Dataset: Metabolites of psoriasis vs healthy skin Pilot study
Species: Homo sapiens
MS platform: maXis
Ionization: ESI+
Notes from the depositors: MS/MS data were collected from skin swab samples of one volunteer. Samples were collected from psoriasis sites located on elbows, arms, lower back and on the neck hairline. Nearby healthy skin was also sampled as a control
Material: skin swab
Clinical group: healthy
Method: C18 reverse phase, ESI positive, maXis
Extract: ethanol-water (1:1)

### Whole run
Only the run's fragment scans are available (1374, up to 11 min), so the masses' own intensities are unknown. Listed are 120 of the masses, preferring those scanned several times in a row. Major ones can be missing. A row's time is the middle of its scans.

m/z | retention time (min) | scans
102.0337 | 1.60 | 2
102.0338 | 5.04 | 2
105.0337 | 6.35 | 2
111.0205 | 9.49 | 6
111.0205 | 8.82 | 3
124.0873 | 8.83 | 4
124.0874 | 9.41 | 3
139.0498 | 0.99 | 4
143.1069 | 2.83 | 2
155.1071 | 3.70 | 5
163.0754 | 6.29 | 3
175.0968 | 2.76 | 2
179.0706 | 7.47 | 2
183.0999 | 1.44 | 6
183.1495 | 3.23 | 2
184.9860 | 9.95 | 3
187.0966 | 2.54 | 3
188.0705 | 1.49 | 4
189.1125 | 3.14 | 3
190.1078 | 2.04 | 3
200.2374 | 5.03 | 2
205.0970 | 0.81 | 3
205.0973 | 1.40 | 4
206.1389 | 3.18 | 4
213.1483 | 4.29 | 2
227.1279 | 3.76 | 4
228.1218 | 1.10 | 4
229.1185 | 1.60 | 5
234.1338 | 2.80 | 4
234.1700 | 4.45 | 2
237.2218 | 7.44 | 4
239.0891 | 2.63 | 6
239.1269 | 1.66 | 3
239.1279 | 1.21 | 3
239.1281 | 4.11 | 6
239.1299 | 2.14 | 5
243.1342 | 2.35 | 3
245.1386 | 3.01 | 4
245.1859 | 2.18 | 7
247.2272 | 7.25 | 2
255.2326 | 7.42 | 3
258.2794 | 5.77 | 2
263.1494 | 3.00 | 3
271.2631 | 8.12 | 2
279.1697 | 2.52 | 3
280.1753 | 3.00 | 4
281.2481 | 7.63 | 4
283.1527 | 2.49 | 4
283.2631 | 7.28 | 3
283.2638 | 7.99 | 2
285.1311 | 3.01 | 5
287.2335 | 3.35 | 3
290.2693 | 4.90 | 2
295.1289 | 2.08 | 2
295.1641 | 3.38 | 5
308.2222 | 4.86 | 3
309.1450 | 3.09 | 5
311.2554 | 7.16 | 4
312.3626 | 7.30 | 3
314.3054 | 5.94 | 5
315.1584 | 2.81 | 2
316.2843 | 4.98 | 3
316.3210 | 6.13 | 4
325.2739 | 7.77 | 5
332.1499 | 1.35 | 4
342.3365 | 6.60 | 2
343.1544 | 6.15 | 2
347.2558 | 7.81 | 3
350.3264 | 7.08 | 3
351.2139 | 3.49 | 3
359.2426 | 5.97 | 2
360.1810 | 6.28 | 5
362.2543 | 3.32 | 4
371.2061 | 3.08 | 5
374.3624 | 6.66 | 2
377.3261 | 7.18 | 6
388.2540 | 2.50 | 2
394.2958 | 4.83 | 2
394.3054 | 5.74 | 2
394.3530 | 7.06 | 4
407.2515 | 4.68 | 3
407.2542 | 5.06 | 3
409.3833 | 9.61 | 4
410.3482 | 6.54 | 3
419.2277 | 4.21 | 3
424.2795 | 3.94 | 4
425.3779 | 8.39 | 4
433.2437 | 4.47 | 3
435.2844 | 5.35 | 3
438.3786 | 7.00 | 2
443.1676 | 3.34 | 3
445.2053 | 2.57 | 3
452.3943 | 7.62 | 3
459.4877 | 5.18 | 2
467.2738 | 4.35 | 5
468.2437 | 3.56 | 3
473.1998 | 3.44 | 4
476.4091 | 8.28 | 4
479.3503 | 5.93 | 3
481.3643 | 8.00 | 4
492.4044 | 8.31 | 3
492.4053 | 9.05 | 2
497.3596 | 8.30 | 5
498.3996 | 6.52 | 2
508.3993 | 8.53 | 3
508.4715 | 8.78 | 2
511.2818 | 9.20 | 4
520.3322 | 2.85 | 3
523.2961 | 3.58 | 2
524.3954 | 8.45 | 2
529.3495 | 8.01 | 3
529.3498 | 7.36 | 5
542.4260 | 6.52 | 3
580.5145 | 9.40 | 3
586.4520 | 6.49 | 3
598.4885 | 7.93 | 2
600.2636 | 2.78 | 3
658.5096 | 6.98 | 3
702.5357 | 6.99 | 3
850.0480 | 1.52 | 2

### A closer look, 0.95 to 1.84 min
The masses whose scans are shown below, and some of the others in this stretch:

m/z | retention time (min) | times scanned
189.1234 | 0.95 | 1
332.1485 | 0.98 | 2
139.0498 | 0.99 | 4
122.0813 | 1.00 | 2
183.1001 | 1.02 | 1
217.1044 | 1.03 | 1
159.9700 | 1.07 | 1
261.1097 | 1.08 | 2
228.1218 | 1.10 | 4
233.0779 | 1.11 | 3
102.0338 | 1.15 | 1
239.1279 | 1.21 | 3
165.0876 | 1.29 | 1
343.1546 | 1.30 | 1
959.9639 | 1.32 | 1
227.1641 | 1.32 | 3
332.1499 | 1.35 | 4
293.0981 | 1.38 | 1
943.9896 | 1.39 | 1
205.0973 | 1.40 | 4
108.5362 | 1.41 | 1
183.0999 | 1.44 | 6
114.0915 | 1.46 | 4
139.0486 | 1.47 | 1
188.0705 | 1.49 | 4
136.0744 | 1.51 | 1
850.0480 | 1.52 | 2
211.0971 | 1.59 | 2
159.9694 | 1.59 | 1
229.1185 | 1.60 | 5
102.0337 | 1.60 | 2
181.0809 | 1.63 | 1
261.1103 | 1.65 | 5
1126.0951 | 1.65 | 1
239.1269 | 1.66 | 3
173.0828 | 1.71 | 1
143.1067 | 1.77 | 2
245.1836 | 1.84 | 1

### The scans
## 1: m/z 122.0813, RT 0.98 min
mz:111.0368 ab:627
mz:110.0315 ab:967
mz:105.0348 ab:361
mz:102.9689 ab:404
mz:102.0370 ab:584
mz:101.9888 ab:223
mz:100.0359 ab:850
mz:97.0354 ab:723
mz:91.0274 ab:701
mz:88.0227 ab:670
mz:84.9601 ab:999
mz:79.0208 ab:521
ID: Tentative composition C4H12NO3+. Some main peaks are unassigned, so the spectrum may be mixed.

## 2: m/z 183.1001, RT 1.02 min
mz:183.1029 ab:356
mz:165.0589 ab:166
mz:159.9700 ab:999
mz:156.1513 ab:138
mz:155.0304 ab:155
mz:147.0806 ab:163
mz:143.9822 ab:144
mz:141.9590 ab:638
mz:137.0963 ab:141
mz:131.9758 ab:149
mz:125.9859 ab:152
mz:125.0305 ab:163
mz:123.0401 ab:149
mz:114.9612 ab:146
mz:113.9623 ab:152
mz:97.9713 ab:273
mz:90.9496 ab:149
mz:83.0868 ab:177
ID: Fragments with one fitting formula: 137.0963 C9H13O+.

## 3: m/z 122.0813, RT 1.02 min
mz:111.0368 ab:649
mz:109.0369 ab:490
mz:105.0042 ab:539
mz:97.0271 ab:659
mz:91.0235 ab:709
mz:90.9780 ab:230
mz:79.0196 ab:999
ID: Tentative composition C4H12NO3+. Some main peaks are unassigned, so the spectrum may be mixed.

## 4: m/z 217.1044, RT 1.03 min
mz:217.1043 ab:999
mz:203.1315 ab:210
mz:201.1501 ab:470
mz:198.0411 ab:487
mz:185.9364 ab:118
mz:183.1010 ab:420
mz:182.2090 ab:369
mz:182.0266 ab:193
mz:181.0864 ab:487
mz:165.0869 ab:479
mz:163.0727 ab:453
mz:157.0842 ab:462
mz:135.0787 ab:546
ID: Neutral losses: 3 H2O to 163.0727, C2H4O2 to 157.0842.

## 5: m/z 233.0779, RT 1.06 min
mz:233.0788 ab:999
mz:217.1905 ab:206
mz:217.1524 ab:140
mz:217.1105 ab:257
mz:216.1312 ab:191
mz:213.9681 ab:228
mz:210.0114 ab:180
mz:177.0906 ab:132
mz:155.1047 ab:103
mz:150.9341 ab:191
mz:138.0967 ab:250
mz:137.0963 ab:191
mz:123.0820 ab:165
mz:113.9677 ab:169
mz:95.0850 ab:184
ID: Tentative composition C11H14NaO4+. This ion alone may not settle the call.

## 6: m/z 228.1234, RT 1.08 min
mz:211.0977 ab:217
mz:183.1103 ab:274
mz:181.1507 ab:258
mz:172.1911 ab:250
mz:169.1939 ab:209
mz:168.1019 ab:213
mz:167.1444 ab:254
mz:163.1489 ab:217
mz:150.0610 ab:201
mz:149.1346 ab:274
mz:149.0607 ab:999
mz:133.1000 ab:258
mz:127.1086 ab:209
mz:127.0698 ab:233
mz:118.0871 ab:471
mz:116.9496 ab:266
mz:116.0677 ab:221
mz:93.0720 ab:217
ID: Tentative composition C11H18NO4+. Some main peaks are unassigned, so the spectrum may be mixed.

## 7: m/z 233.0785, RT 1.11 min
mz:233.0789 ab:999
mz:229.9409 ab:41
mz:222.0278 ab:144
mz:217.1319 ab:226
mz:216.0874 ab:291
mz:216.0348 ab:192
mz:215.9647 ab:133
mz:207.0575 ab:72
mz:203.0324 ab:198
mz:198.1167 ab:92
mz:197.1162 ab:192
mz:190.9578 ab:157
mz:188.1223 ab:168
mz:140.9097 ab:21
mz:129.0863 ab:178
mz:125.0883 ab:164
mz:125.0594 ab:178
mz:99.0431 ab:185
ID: Tentative composition C11H14NaO4+. This ion alone may not settle the call.

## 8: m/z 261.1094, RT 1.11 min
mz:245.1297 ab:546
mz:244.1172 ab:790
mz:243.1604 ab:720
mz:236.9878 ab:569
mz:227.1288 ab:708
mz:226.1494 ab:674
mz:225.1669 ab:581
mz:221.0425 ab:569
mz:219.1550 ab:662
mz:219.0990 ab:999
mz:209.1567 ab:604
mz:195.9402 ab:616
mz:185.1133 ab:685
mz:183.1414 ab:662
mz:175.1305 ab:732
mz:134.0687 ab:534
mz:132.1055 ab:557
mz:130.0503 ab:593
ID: Neutral losses: C2H2O to 219.0990. Fragments with one fitting formula: 130.0503 C5H8NO3+.

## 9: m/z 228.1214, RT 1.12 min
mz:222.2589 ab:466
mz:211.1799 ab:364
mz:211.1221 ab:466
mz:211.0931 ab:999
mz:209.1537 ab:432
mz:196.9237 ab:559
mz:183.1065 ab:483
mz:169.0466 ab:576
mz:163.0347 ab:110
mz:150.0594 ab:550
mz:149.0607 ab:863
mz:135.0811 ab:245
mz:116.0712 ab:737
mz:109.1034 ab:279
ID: Neutral losses: C3H9N to 169.0466. Fragments with one fitting formula: 116.0712 C5H10NO2+.

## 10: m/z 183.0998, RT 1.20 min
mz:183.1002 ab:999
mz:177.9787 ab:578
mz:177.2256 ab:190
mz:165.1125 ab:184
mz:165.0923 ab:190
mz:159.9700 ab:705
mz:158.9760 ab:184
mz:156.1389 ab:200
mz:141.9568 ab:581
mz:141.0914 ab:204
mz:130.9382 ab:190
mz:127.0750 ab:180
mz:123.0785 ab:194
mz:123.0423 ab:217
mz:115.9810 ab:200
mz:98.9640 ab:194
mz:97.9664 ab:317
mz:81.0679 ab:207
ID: Neutral losses: C2H4O2 to 123.0785. Fragments with one fitting formula: 141.0914 C8H13O2+.

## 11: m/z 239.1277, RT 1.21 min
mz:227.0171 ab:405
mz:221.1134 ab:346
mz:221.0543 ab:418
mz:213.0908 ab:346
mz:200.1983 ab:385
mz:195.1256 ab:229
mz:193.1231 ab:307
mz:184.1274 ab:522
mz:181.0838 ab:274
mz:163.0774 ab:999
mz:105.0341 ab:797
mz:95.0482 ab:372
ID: Tentative composition C13H19O4+. The call may need more than this one scan. Some main peaks are unassigned, so the spectrum may be mixed.

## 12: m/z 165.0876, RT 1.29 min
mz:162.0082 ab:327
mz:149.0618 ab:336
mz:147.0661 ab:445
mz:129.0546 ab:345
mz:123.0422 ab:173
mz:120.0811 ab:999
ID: No annotation.

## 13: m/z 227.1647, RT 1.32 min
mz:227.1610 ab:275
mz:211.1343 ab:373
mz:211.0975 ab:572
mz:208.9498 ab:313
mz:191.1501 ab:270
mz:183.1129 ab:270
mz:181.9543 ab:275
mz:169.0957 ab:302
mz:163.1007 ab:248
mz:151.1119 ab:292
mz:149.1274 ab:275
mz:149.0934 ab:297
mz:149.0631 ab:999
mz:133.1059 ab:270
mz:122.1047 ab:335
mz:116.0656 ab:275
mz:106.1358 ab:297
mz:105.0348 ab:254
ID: Tentative composition C13H23O3+. The call may need more than this one scan. Some main peaks are unassigned, so the spectrum may be mixed.

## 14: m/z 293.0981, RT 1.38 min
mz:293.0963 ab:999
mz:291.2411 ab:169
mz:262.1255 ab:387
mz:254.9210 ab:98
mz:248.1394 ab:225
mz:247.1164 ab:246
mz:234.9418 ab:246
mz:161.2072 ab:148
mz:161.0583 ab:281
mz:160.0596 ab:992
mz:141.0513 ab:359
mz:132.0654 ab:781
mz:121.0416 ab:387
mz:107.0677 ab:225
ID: Tentatively EDTA, O=C(O)CN(CCN(CC(=O)O)CC(=O)O)CC(=O)O (C10H16N2O8, [M+H]+).

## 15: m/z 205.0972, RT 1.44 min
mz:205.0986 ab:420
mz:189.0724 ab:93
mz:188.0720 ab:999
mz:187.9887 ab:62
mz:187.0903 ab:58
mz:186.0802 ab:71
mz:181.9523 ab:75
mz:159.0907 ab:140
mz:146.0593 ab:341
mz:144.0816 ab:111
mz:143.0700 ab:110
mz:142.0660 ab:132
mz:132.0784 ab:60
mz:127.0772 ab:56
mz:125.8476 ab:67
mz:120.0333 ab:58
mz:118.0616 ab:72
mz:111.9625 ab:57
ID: Ion C11H13N2O2+, likely [M+H]+ of C11H12N2O2; structure open.

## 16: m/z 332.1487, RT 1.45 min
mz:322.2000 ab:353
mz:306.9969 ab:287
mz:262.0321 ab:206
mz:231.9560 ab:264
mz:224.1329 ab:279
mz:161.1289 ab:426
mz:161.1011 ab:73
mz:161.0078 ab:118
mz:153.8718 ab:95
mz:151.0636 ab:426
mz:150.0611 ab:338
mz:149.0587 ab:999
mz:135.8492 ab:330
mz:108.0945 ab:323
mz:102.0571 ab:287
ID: Tentative composition C18H22NO5+. This scan alone may not settle the call. Some main peaks are unassigned, so the spectrum may be mixed.

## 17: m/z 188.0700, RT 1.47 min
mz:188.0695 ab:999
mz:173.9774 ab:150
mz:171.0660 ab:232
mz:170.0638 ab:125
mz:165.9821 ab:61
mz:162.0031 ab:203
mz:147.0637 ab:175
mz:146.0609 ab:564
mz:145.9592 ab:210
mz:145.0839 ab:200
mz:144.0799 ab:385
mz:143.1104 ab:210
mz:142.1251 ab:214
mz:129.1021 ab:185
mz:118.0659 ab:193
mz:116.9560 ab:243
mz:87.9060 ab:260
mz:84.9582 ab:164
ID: Tentative composition C11H10NO2+. This scan alone may not settle the call. Some main peaks are unassigned, so the spectrum may be mixed.

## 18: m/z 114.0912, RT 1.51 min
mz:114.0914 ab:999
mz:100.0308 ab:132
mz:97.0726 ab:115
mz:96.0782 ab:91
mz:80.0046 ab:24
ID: Composition C6H12NO+; not identified further. This scan alone may not settle the call.

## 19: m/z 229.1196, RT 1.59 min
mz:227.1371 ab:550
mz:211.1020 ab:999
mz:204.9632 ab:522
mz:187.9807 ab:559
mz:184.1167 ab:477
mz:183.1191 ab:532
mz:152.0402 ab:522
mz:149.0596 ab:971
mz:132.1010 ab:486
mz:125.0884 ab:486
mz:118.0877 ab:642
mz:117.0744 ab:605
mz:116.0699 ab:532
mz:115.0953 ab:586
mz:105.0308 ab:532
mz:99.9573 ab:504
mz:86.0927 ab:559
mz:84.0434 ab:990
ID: Tentative composition C10H17N2O4+. This scan alone may not settle the call. Some main peaks are unassigned, so the spectrum may be mixed.

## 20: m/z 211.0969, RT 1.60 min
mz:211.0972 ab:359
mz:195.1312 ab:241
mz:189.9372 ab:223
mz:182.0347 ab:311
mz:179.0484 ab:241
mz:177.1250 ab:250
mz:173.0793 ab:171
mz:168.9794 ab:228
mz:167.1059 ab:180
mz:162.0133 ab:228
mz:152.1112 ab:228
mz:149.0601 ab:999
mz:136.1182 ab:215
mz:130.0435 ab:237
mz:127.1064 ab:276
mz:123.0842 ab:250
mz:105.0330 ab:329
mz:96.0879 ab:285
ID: Tentative composition C11H15O4+. Some main peaks are unassigned, so the spectrum may be mixed.

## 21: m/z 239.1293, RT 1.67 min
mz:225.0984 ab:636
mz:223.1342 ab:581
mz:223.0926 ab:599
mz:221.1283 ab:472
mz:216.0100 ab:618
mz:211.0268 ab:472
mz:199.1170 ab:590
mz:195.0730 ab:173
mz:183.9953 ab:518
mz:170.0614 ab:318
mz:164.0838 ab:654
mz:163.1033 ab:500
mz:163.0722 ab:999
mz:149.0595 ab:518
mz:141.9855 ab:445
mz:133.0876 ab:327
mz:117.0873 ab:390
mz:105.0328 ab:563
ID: Tentative composition C13H19O4+. The call may need more than this one scan. Some main peaks are unassigned, so the spectrum may be mixed.

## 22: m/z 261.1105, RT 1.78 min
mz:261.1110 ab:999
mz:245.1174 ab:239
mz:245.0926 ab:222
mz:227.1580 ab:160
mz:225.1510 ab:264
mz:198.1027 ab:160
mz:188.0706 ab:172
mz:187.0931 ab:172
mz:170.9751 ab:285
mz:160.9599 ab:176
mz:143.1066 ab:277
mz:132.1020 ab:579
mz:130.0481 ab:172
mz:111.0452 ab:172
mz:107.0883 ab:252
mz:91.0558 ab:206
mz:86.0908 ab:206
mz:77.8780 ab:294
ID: Fragments with one fitting formula: 143.1066 C8H15O2+, 132.1020 C6H14NO2+.

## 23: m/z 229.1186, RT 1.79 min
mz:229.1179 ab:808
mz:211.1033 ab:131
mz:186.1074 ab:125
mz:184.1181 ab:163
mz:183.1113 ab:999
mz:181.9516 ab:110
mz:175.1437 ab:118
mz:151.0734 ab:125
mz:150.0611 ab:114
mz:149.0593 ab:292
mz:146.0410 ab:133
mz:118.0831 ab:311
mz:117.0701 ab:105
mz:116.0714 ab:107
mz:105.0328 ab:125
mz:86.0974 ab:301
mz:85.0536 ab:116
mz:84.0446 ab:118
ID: Ion C10H17N2O4+, likely [M+H]+ of C10H16N2O4; structure open.

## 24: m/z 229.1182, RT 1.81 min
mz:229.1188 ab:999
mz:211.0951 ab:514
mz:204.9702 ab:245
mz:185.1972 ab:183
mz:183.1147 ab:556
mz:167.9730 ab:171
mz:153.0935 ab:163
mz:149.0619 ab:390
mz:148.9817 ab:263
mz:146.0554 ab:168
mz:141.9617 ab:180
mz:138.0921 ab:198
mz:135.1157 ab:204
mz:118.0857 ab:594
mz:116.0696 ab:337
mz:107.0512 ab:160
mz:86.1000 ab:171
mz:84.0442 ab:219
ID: Tentative composition C10H17N2O4+.

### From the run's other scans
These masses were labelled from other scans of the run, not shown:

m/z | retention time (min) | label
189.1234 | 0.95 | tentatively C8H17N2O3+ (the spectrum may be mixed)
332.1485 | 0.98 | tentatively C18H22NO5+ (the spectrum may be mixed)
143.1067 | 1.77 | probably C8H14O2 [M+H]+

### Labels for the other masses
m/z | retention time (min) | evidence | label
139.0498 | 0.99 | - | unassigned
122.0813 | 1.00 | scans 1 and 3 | tentatively C4H12NO3+ (the spectrum may be mixed)
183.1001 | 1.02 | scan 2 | unassigned
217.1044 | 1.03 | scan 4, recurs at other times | unassigned (perhaps background, or a peak's tail)
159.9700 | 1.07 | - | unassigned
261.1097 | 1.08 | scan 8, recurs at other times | unassigned (perhaps background, or a peak's tail)
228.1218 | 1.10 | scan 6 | tentatively C11H18NO4+ (the spectrum may be mixed)
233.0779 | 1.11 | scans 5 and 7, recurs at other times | tentatively C11H14NaO4+ (perhaps background, or a peak's tail)
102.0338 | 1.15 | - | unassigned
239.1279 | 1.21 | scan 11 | tentatively C13H19O4+ (the spectrum may be mixed)
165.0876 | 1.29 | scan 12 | unassigned
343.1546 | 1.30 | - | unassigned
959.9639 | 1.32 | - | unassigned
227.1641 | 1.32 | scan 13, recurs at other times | tentatively C13H23O3+ (the spectrum may be mixed) (perhaps background, or a peak's tail)
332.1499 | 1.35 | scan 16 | tentatively C18H22NO5+ (the spectrum may be mixed)
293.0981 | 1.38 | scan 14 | tentatively EDTA, C10H16N2O8 [M+H]+, usually a lab contaminant
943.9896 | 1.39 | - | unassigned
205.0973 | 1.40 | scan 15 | probably C11H12N2O2 [M+H]+
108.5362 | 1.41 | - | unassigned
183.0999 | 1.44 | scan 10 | unassigned
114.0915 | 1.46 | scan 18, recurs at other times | probably C6H12NO+ (perhaps background, or a peak's tail)
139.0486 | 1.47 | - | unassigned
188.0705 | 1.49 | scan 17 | tentatively C11H10NO2+ (the spectrum may be mixed)
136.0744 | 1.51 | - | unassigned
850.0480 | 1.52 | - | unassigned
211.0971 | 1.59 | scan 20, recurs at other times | tentatively C11H15O4+ (the spectrum may be mixed) (perhaps background, or a peak's tail)
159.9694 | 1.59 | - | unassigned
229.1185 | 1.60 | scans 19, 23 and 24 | probably C10H16N2O4 [M+H]+
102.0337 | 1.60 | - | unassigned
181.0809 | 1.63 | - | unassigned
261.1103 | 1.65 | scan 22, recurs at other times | unassigned (perhaps background, or a peak's tail)
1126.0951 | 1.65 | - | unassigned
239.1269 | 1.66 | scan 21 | tentatively C13H19O4+ (the spectrum may be mixed)
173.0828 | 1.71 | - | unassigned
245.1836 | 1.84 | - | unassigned